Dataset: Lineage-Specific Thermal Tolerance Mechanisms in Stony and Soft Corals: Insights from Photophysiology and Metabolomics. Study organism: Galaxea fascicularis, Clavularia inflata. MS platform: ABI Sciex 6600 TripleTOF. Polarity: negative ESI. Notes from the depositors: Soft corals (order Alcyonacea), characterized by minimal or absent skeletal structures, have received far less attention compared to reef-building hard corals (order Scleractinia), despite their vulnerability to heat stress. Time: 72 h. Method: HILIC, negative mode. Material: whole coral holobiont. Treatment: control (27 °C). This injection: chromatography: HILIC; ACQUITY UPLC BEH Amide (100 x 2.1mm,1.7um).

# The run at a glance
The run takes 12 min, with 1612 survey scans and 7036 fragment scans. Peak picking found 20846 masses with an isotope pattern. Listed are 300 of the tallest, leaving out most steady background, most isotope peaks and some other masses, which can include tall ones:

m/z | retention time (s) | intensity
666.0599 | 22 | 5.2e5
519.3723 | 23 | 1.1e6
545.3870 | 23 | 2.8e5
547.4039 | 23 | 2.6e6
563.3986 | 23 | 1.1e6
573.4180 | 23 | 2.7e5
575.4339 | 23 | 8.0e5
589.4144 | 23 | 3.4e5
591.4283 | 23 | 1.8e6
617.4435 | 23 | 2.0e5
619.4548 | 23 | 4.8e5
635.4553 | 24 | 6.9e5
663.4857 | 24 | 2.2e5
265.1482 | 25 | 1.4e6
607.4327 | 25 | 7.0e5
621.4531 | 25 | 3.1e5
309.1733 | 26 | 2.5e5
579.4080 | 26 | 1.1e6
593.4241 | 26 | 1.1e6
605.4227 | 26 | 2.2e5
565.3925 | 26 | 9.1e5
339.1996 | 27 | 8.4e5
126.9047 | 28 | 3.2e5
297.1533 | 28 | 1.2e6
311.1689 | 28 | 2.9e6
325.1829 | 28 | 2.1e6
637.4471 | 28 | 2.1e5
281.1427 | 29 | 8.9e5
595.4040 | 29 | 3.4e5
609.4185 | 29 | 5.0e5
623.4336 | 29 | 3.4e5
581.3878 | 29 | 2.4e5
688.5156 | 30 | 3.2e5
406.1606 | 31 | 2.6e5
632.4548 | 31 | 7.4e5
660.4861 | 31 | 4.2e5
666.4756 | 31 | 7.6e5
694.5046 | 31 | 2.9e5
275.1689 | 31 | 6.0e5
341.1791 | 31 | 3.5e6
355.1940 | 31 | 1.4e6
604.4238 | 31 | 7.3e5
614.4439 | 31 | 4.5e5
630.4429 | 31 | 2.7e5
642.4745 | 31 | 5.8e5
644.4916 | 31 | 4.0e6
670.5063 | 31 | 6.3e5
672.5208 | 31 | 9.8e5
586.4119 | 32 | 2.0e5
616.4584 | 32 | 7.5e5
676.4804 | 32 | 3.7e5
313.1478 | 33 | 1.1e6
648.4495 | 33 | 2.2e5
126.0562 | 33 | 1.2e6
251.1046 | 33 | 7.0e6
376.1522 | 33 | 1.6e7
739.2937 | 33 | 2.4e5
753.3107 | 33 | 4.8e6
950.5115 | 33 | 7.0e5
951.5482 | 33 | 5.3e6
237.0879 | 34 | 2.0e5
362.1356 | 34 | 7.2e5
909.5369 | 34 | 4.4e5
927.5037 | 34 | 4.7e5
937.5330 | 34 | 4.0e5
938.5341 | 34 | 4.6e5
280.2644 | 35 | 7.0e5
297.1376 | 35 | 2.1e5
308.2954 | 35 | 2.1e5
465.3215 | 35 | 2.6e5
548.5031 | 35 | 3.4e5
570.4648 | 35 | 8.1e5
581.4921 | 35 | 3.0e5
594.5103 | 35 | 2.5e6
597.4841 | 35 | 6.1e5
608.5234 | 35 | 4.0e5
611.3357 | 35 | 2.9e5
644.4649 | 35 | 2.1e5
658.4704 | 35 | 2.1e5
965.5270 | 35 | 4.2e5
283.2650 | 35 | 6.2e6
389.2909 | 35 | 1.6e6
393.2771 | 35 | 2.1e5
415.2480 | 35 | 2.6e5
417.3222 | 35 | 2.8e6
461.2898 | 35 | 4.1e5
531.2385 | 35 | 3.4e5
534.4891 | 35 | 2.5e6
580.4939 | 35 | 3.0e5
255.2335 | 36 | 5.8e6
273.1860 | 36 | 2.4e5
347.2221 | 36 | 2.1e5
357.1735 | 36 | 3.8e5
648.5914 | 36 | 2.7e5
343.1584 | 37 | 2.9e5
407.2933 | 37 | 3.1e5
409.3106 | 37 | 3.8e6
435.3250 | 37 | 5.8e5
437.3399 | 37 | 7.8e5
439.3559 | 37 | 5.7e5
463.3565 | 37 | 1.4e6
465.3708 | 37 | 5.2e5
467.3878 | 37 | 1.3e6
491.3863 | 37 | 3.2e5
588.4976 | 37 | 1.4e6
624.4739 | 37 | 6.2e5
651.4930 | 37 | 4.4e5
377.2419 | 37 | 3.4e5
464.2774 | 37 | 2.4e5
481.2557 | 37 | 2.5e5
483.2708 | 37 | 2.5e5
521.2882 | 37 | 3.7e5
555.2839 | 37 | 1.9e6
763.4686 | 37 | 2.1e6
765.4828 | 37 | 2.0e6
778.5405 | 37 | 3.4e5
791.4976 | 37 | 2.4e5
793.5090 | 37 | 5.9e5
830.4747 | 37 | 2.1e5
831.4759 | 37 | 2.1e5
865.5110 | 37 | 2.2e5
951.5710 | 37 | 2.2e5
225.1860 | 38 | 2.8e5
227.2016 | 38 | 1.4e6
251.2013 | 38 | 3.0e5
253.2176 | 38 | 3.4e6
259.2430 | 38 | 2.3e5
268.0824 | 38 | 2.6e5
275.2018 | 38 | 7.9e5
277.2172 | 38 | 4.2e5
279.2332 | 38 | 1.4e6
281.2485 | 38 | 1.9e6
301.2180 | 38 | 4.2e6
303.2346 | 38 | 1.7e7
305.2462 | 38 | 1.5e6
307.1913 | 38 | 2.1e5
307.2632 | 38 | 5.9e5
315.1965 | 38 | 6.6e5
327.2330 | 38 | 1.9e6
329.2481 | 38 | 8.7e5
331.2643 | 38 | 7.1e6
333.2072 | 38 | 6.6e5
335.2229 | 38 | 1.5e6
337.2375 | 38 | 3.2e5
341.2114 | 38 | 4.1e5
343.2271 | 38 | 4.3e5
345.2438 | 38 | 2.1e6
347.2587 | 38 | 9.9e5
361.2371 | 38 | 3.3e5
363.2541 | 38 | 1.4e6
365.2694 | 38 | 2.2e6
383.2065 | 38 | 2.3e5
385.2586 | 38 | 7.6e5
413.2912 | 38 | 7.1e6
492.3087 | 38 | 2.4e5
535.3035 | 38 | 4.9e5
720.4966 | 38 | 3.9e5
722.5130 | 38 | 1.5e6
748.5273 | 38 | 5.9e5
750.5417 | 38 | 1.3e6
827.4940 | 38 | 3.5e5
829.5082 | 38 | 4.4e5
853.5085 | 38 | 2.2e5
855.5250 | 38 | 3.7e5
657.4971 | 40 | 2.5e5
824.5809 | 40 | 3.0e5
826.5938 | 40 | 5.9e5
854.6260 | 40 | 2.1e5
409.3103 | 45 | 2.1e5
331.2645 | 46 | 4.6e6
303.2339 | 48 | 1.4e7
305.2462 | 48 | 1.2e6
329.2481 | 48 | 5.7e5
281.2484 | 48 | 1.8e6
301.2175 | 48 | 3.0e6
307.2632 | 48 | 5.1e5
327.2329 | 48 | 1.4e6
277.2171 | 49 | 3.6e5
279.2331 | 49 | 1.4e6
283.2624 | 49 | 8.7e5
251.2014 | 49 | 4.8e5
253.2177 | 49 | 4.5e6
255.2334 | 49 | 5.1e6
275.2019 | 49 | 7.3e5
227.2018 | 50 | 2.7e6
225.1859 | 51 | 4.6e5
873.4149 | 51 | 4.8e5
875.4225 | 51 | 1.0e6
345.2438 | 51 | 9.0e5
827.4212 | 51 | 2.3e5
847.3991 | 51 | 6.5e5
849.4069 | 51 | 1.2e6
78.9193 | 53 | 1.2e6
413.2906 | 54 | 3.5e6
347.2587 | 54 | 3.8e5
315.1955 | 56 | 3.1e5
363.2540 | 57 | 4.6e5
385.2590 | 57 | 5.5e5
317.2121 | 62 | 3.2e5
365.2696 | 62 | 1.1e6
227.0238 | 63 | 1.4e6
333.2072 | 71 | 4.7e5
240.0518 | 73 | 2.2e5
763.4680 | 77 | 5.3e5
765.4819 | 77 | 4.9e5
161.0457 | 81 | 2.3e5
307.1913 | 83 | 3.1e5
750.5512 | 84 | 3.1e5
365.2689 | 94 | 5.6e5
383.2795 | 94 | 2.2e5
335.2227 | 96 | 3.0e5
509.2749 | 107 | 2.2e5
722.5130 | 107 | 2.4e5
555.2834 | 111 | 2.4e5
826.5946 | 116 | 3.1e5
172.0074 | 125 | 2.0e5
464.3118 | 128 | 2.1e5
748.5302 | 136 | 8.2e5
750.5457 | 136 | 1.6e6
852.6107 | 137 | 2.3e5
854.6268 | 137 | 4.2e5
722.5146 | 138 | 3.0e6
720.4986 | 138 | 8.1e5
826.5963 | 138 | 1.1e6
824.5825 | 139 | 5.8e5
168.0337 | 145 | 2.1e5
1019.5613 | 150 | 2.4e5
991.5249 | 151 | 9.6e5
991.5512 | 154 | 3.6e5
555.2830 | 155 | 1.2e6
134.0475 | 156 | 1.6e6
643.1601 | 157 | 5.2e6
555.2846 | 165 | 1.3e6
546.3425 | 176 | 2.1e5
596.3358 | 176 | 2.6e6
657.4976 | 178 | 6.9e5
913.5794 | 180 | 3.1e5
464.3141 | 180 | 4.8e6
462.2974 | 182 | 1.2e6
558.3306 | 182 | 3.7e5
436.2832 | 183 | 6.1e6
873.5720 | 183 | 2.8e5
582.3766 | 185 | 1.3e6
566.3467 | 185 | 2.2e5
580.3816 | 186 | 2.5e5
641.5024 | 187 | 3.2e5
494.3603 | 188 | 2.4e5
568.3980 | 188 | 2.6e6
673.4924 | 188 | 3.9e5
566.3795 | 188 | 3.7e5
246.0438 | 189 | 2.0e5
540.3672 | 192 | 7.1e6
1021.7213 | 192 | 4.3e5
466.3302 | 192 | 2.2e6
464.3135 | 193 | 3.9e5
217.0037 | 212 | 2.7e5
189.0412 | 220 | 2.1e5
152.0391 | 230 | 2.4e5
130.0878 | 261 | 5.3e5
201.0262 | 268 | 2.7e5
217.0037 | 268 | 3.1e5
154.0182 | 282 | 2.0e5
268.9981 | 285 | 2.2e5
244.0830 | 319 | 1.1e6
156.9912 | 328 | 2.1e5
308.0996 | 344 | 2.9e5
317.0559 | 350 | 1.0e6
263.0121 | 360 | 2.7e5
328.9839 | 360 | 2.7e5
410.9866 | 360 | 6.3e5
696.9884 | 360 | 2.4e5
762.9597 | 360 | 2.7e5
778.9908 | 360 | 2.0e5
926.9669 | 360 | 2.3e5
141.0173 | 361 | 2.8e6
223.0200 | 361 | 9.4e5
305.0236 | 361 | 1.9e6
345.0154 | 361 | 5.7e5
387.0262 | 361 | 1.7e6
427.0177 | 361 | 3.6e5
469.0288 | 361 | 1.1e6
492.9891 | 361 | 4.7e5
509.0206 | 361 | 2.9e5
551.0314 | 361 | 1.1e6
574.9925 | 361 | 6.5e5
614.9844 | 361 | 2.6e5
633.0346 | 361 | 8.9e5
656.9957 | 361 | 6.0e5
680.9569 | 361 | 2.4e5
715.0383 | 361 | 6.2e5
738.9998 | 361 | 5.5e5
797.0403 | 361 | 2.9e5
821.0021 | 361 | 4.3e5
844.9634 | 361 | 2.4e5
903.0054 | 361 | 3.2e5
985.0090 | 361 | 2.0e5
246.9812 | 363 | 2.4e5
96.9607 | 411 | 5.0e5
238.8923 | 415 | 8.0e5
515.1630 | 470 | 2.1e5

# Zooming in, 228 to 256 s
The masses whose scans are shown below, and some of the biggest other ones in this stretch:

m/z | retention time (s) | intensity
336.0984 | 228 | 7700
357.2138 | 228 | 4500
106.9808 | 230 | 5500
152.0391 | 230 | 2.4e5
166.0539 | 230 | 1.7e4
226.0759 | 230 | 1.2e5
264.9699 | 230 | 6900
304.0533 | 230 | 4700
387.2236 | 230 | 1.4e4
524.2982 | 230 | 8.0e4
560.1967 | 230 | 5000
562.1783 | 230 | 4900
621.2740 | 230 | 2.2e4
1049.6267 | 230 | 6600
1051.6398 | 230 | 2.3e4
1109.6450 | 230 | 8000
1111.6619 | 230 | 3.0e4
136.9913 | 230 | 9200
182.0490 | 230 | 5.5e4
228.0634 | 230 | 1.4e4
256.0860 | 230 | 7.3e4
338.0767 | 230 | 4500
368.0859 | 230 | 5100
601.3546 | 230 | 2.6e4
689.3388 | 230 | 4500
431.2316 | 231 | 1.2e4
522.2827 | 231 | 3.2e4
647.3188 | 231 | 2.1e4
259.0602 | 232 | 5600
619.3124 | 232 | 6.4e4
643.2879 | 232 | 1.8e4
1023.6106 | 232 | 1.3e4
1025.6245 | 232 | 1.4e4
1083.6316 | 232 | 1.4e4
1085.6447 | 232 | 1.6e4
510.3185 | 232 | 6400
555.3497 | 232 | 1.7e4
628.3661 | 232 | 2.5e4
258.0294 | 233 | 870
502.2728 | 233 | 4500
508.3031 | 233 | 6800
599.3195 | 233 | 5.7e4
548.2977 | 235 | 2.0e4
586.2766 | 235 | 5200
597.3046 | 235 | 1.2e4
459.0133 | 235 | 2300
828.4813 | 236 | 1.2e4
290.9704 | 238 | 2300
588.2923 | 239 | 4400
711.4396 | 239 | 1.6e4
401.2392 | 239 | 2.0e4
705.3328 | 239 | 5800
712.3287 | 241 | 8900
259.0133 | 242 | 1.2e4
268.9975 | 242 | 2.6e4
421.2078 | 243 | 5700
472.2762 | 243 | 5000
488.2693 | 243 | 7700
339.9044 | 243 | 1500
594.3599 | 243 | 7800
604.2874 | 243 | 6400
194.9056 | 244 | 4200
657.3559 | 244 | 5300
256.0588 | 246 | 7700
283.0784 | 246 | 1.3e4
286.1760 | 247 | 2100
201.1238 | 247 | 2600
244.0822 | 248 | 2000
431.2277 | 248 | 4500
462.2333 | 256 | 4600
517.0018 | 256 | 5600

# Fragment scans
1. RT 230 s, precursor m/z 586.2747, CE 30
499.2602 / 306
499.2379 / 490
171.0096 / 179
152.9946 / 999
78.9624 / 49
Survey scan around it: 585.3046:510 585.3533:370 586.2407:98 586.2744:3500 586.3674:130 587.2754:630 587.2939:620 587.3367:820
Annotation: Ion formula probably C28H45NO10P-. A better scan would help confirm this.

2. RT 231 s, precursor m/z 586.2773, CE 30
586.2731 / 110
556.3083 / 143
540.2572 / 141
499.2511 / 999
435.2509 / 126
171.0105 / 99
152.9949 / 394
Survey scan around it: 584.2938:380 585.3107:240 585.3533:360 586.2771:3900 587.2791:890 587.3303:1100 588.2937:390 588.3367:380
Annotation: Ion formula probably C28H45NO10P-.

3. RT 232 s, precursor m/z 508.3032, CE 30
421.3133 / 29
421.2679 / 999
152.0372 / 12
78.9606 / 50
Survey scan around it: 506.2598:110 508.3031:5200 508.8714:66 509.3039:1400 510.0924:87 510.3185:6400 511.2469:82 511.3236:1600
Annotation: Ion formula C24H47NO8P-; adduct and structure open.

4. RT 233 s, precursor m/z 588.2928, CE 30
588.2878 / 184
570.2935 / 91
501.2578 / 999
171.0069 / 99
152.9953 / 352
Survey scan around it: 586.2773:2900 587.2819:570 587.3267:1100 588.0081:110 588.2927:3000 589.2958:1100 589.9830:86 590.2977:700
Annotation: Ion formula probably C28H47NO10P-.

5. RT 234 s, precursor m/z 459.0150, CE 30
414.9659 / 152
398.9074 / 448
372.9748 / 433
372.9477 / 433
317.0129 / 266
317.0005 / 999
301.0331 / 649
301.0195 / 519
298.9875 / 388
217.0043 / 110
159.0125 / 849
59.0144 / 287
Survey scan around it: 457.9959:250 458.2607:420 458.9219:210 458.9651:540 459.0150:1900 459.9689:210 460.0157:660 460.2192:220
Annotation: Reads as inorganic or metal-containing ion. A better scan would help confirm this.

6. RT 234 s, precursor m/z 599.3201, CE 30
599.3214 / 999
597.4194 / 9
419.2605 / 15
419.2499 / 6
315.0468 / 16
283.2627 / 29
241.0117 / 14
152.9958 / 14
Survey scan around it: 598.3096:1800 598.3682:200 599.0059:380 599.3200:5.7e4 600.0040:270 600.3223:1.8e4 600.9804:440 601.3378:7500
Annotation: [M-H]- of LPI 18:0, C27H53O12P (rule-based lipid annotation).
Peak assignments: 152.9958 = C3H6O5P-; 241.0117 = C6H10O8P-; 283.2627 = C18H35O2-; 599.3214 = precursor

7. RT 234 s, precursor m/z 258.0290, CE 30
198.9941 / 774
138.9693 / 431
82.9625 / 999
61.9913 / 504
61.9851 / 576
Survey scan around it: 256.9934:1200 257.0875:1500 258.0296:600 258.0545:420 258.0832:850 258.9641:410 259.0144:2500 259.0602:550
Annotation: Ion formula probably C6H12NO8S-. Much of the strong signal is not assigned to this ion. The spectrum may be mixed.

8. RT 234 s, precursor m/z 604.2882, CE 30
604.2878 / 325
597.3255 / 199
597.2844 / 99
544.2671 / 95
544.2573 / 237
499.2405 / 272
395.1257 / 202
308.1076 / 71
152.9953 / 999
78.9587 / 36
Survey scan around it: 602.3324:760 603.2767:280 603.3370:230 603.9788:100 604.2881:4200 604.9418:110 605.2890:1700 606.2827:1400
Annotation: Ion formula probably C28H47NO11P-. This ion alone may not settle the call.
Peak assignments: 152.9953 = C3H6O5P-; 308.1076 = C22H14NO-; 544.2671 = C26H43NO9P- (C2H4O2 lost); 604.2878 = precursor

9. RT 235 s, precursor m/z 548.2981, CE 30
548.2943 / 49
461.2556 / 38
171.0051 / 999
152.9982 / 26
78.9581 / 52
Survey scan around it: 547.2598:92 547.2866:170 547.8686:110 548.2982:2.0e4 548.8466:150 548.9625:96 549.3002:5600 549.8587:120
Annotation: Ion formula probably C26H47NO9P-. A better scan would help confirm this.

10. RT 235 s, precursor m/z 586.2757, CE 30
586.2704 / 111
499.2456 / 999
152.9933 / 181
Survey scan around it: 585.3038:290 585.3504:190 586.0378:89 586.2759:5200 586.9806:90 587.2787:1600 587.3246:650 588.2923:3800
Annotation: Likely the lipid PS 22:4 (C28H46NO10P, [M-H]-). A better scan would help confirm this.
Peak assignments: 499.2456 = C25H40O8P- (C3H5NO2 lost)

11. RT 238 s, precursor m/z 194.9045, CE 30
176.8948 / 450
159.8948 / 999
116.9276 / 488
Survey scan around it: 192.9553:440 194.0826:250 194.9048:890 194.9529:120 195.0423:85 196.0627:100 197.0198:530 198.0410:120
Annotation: Reads as inorganic or metal-containing ion. A better scan would help confirm this.

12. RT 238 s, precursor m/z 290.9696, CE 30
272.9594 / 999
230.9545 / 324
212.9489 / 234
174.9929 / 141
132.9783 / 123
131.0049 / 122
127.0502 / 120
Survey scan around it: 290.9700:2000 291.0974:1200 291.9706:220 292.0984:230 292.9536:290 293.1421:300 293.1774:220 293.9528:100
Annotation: Reads as inorganic or metal-containing ion.

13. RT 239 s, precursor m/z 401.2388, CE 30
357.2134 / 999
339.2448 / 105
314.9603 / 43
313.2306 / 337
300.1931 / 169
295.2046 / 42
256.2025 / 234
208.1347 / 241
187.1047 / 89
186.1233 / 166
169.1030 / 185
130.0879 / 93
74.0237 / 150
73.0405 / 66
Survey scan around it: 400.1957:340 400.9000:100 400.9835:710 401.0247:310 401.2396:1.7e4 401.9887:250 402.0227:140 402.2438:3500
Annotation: Ion C18H33N4O6-, likely [M-H]- of C18H34N4O6; structure open. A better scan would help confirm this.
Peak assignments: 73.0405 = C2H5N2O-; 130.0879 = C6H12NO2-; 169.1030 = C13H13-; 208.1347 = C12H18NO2-; 256.2025 = C13H26N3O2-; 300.1931 = C14H26N3O4-; 357.2134 = C16H29N4O5- (C2H4O lost)

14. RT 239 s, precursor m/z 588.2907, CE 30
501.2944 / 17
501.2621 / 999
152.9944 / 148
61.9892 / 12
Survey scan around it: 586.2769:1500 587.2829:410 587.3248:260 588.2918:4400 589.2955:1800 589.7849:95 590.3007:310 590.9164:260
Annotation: Likely the lipid PS 22:3 (C28H48NO10P, [M-H]-). A better scan would help confirm this.
Peak assignments: 501.2621 = C25H42O8P- (C3H5NO2 lost)

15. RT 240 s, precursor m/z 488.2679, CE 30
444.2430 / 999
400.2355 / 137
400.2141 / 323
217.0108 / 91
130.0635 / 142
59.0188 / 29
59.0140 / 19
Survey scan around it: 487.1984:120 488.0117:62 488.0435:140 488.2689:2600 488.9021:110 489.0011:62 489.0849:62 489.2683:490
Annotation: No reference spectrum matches. Tentative formulas, best first: C24H42NO7S-, score 0.53. The first would be C24H43NO7S as [M-H]-. If C24H42NO7S-: fragment formulas: 444.2430 C22H38NO6S-, 400.2141 C20H34NO5S-.

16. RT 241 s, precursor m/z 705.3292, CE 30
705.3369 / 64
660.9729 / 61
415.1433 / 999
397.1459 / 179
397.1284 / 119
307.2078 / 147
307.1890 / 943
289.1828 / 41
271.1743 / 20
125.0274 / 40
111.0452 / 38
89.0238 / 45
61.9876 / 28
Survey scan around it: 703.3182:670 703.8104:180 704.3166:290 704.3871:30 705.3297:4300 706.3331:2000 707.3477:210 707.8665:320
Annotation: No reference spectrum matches. Tentative formulas, best first: C41H45N4O7-, score 0.10.

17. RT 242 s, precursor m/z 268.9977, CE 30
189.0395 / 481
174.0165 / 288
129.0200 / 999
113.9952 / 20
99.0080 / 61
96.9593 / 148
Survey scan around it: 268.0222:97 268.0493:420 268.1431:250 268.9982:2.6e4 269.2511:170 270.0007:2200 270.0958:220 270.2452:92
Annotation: Ion C7H9O9S-, likely [M-H]- of C7H10O9S; structure open.
Ranked candidates for C7H10O9S [M-H]-: 0.13 COC1=C(OS(=O)(=O)O)C(=O)OC1C(O)CO (in silico); 0.08 COC1=C(OS(=O)(=O)O)C(C(O)CO)OC1=O (in silico); 0.79 something else
Peak assignments: 96.9593 = HO4S-; 99.0080 = C4H3O3-; 129.0200 = C5H5O4-; 174.0165 = C6H6O6-•; 189.0395 = C7H9O6- (SO3 lost)

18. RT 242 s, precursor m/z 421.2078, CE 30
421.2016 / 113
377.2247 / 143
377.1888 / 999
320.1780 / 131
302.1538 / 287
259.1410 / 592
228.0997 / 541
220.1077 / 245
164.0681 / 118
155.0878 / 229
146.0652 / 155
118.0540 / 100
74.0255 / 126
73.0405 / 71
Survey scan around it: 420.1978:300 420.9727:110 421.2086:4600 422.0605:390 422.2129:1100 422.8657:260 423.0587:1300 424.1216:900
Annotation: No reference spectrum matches. No confident formula. By mass alone: 74.0255 C2H4NO2-, 73.0405 C2H5N2O-.

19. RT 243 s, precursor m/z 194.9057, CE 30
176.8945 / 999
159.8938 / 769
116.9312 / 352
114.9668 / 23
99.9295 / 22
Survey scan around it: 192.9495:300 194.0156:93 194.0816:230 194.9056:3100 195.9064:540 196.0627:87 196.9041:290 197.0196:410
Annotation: Reads as inorganic or metal-containing ion.

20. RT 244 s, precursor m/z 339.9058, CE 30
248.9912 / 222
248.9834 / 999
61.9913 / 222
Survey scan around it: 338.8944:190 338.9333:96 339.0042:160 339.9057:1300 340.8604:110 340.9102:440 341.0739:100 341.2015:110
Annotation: Reads as inorganic or metal-containing ion. A better scan would help confirm this.

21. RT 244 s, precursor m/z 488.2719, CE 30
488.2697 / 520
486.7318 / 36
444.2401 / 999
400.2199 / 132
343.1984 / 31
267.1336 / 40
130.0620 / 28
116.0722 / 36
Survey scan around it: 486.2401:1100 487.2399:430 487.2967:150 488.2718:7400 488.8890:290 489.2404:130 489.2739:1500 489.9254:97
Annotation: Ion formula probably C23H43N3O4PS-. This ion alone may not settle the call. Much of the strong signal is not assigned to this ion.

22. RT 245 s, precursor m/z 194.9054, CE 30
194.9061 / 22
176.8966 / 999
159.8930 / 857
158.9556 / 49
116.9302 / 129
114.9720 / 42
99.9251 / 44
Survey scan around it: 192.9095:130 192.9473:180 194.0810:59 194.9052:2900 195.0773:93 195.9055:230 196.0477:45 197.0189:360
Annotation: Reads as inorganic or metal-containing ion.

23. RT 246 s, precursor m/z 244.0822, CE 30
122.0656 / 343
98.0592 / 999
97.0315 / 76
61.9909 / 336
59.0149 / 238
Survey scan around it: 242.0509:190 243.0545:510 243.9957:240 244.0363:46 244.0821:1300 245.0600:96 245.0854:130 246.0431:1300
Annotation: Ion formula probably C10H14NO6-.

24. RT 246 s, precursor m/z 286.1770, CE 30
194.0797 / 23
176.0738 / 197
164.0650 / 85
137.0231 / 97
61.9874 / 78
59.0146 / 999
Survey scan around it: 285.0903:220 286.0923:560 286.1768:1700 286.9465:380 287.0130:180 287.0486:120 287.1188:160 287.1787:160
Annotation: Ion C13H24N3O4-, likely [M-H]- of C13H25N3O4; structure open.
Peak assignments: 59.0146 = C2H3O2-

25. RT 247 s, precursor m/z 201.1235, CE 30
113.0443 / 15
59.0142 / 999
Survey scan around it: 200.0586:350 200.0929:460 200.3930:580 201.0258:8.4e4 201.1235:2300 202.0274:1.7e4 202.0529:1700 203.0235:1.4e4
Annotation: Ion formula probably C9H17N2O3-. A better scan would help confirm this. The spectrum may be mixed.
Peak assignments: 59.0142 = C2H3O2-

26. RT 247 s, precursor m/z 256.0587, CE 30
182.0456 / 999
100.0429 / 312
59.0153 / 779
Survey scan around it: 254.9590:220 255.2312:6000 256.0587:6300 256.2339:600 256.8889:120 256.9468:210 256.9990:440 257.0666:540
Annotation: Ion formula C8H15ClNO6-; adduct and structure open. A better scan would help confirm this. Much of the strong signal is not assigned to this ion.

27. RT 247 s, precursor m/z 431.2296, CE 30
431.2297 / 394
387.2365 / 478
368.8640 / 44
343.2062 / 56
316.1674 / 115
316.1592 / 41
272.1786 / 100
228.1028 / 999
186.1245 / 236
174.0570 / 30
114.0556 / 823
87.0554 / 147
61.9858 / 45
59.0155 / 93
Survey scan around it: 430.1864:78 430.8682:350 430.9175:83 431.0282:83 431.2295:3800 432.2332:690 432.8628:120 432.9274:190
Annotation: Ion C22H31N4O5-, likely [M-H]- of C22H32N4O5; structure open. Class: Polypeptides.
Ranked candidates for C22H32N4O5 [M-H]-: 0.08 CC(N)C(=O)NC(C(=O)NC(Cc1ccccc1)C(=O)N1CCCC1C(=O)O)C(C)C (in silico); 0.08 CC(N)C(=O)NC(Cc1ccccc1)C(=O)NC(C(=O)N1CCCC1C(=O)O)C(C)C (in silico); 0.84 something else
Peak assignments: 87.0554 = C3H7N2O-; 114.0556 = C5H8NO2-; 186.1245 = C8H16N3O2-; 228.1028 = C14H14NO2-; 272.1786 = C18H24O2-•; 316.1674 = C17H22N3O3-; 431.2297 = precursor

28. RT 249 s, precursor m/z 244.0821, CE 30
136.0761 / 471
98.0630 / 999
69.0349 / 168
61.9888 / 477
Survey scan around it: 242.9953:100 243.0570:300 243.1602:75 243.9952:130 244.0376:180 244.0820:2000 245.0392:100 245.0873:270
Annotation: Ion formula C10H14NO6-; adduct and structure open. A better scan would help confirm this.
Peak assignments: 69.0349 = C4H5O-; 136.0761 = C8H10NO-

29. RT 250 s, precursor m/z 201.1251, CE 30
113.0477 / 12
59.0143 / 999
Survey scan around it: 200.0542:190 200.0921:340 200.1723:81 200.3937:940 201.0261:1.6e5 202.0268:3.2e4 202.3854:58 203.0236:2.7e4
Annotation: Ion formula probably C9H17N2O3-. A better scan would help confirm this. The spectrum may be mixed.
Peak assignments: 59.0143 = C2H3O2-

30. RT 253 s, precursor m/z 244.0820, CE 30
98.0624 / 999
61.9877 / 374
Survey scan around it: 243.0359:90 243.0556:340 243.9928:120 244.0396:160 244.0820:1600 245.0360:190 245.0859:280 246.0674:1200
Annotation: Ion formula C10H14NO6-; adduct and structure open. A better scan would help confirm this.

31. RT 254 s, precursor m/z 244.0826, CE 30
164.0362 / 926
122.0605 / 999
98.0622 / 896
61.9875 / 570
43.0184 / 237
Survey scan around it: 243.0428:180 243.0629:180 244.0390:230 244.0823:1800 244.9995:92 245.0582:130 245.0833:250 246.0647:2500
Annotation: Ion formula C10H14NO6-; adduct and structure open.
Peak assignments: 43.0184 = C2H3O-; 122.0605 = C7H8NO-; 164.0362 = C8H6NO3-

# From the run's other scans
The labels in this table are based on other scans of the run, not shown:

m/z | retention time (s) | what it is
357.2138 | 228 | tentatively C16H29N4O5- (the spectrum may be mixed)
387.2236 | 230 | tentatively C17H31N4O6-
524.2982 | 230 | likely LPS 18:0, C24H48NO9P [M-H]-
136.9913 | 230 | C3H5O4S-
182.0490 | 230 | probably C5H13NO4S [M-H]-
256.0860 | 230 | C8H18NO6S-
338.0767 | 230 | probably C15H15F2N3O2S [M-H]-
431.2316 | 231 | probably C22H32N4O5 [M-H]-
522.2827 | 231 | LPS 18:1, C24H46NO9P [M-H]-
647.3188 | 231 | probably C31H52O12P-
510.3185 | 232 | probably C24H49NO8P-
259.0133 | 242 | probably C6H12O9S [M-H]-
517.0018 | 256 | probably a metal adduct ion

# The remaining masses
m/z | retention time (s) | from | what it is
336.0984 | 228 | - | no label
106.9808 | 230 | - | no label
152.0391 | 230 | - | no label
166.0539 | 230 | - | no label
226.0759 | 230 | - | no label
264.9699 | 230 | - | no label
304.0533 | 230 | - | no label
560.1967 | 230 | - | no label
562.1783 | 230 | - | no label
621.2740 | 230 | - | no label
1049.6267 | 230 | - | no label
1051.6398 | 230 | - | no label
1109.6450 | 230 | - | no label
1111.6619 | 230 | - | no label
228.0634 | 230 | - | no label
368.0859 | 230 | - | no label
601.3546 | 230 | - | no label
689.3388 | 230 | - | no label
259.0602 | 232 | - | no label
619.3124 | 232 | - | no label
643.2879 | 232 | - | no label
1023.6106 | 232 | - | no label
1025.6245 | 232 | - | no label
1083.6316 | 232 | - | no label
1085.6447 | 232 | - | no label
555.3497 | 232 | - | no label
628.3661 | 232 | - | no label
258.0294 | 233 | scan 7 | tentatively C6H12NO8S- (the spectrum may be mixed)
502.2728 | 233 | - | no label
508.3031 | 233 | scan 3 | probably C24H47NO8P-
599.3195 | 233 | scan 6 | LPI 18:0, C27H53O12P [M-H]-
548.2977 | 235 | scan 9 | tentatively C26H47NO9P-
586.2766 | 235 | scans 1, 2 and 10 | likely PS 22:4, C28H46NO10P [M-H]-
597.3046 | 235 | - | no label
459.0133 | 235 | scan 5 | probably an inorganic or metal-containing ion
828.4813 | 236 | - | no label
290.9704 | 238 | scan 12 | probably an inorganic or metal-containing ion
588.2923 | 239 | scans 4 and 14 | likely PS 22:3, C28H48NO10P [M-H]-
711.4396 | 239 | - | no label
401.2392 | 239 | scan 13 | probably C18H34N4O6 [M-H]-
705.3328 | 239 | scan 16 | no label
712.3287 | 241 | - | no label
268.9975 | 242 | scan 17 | probably C7H10O9S [M-H]-
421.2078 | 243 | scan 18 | no label
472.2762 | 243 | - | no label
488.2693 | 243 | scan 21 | tentatively C23H43N3O4PS- (the spectrum may be mixed)
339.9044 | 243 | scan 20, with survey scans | probably an isotope peak of 337.9053
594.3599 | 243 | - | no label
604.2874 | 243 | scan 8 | tentatively C28H47NO11P-
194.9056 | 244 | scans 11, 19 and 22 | probably an inorganic or metal-containing ion
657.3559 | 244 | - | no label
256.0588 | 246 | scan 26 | probably C8H15ClNO6- (the spectrum may be mixed)
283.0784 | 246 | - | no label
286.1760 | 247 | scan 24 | probably C13H25N3O4 [M-H]-
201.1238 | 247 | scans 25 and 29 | tentatively C9H17N2O3- (the spectrum may be mixed)
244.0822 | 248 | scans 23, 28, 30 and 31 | tentatively C10H14NO6-
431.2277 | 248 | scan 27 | probably C22H32N4O5 [M-H]-
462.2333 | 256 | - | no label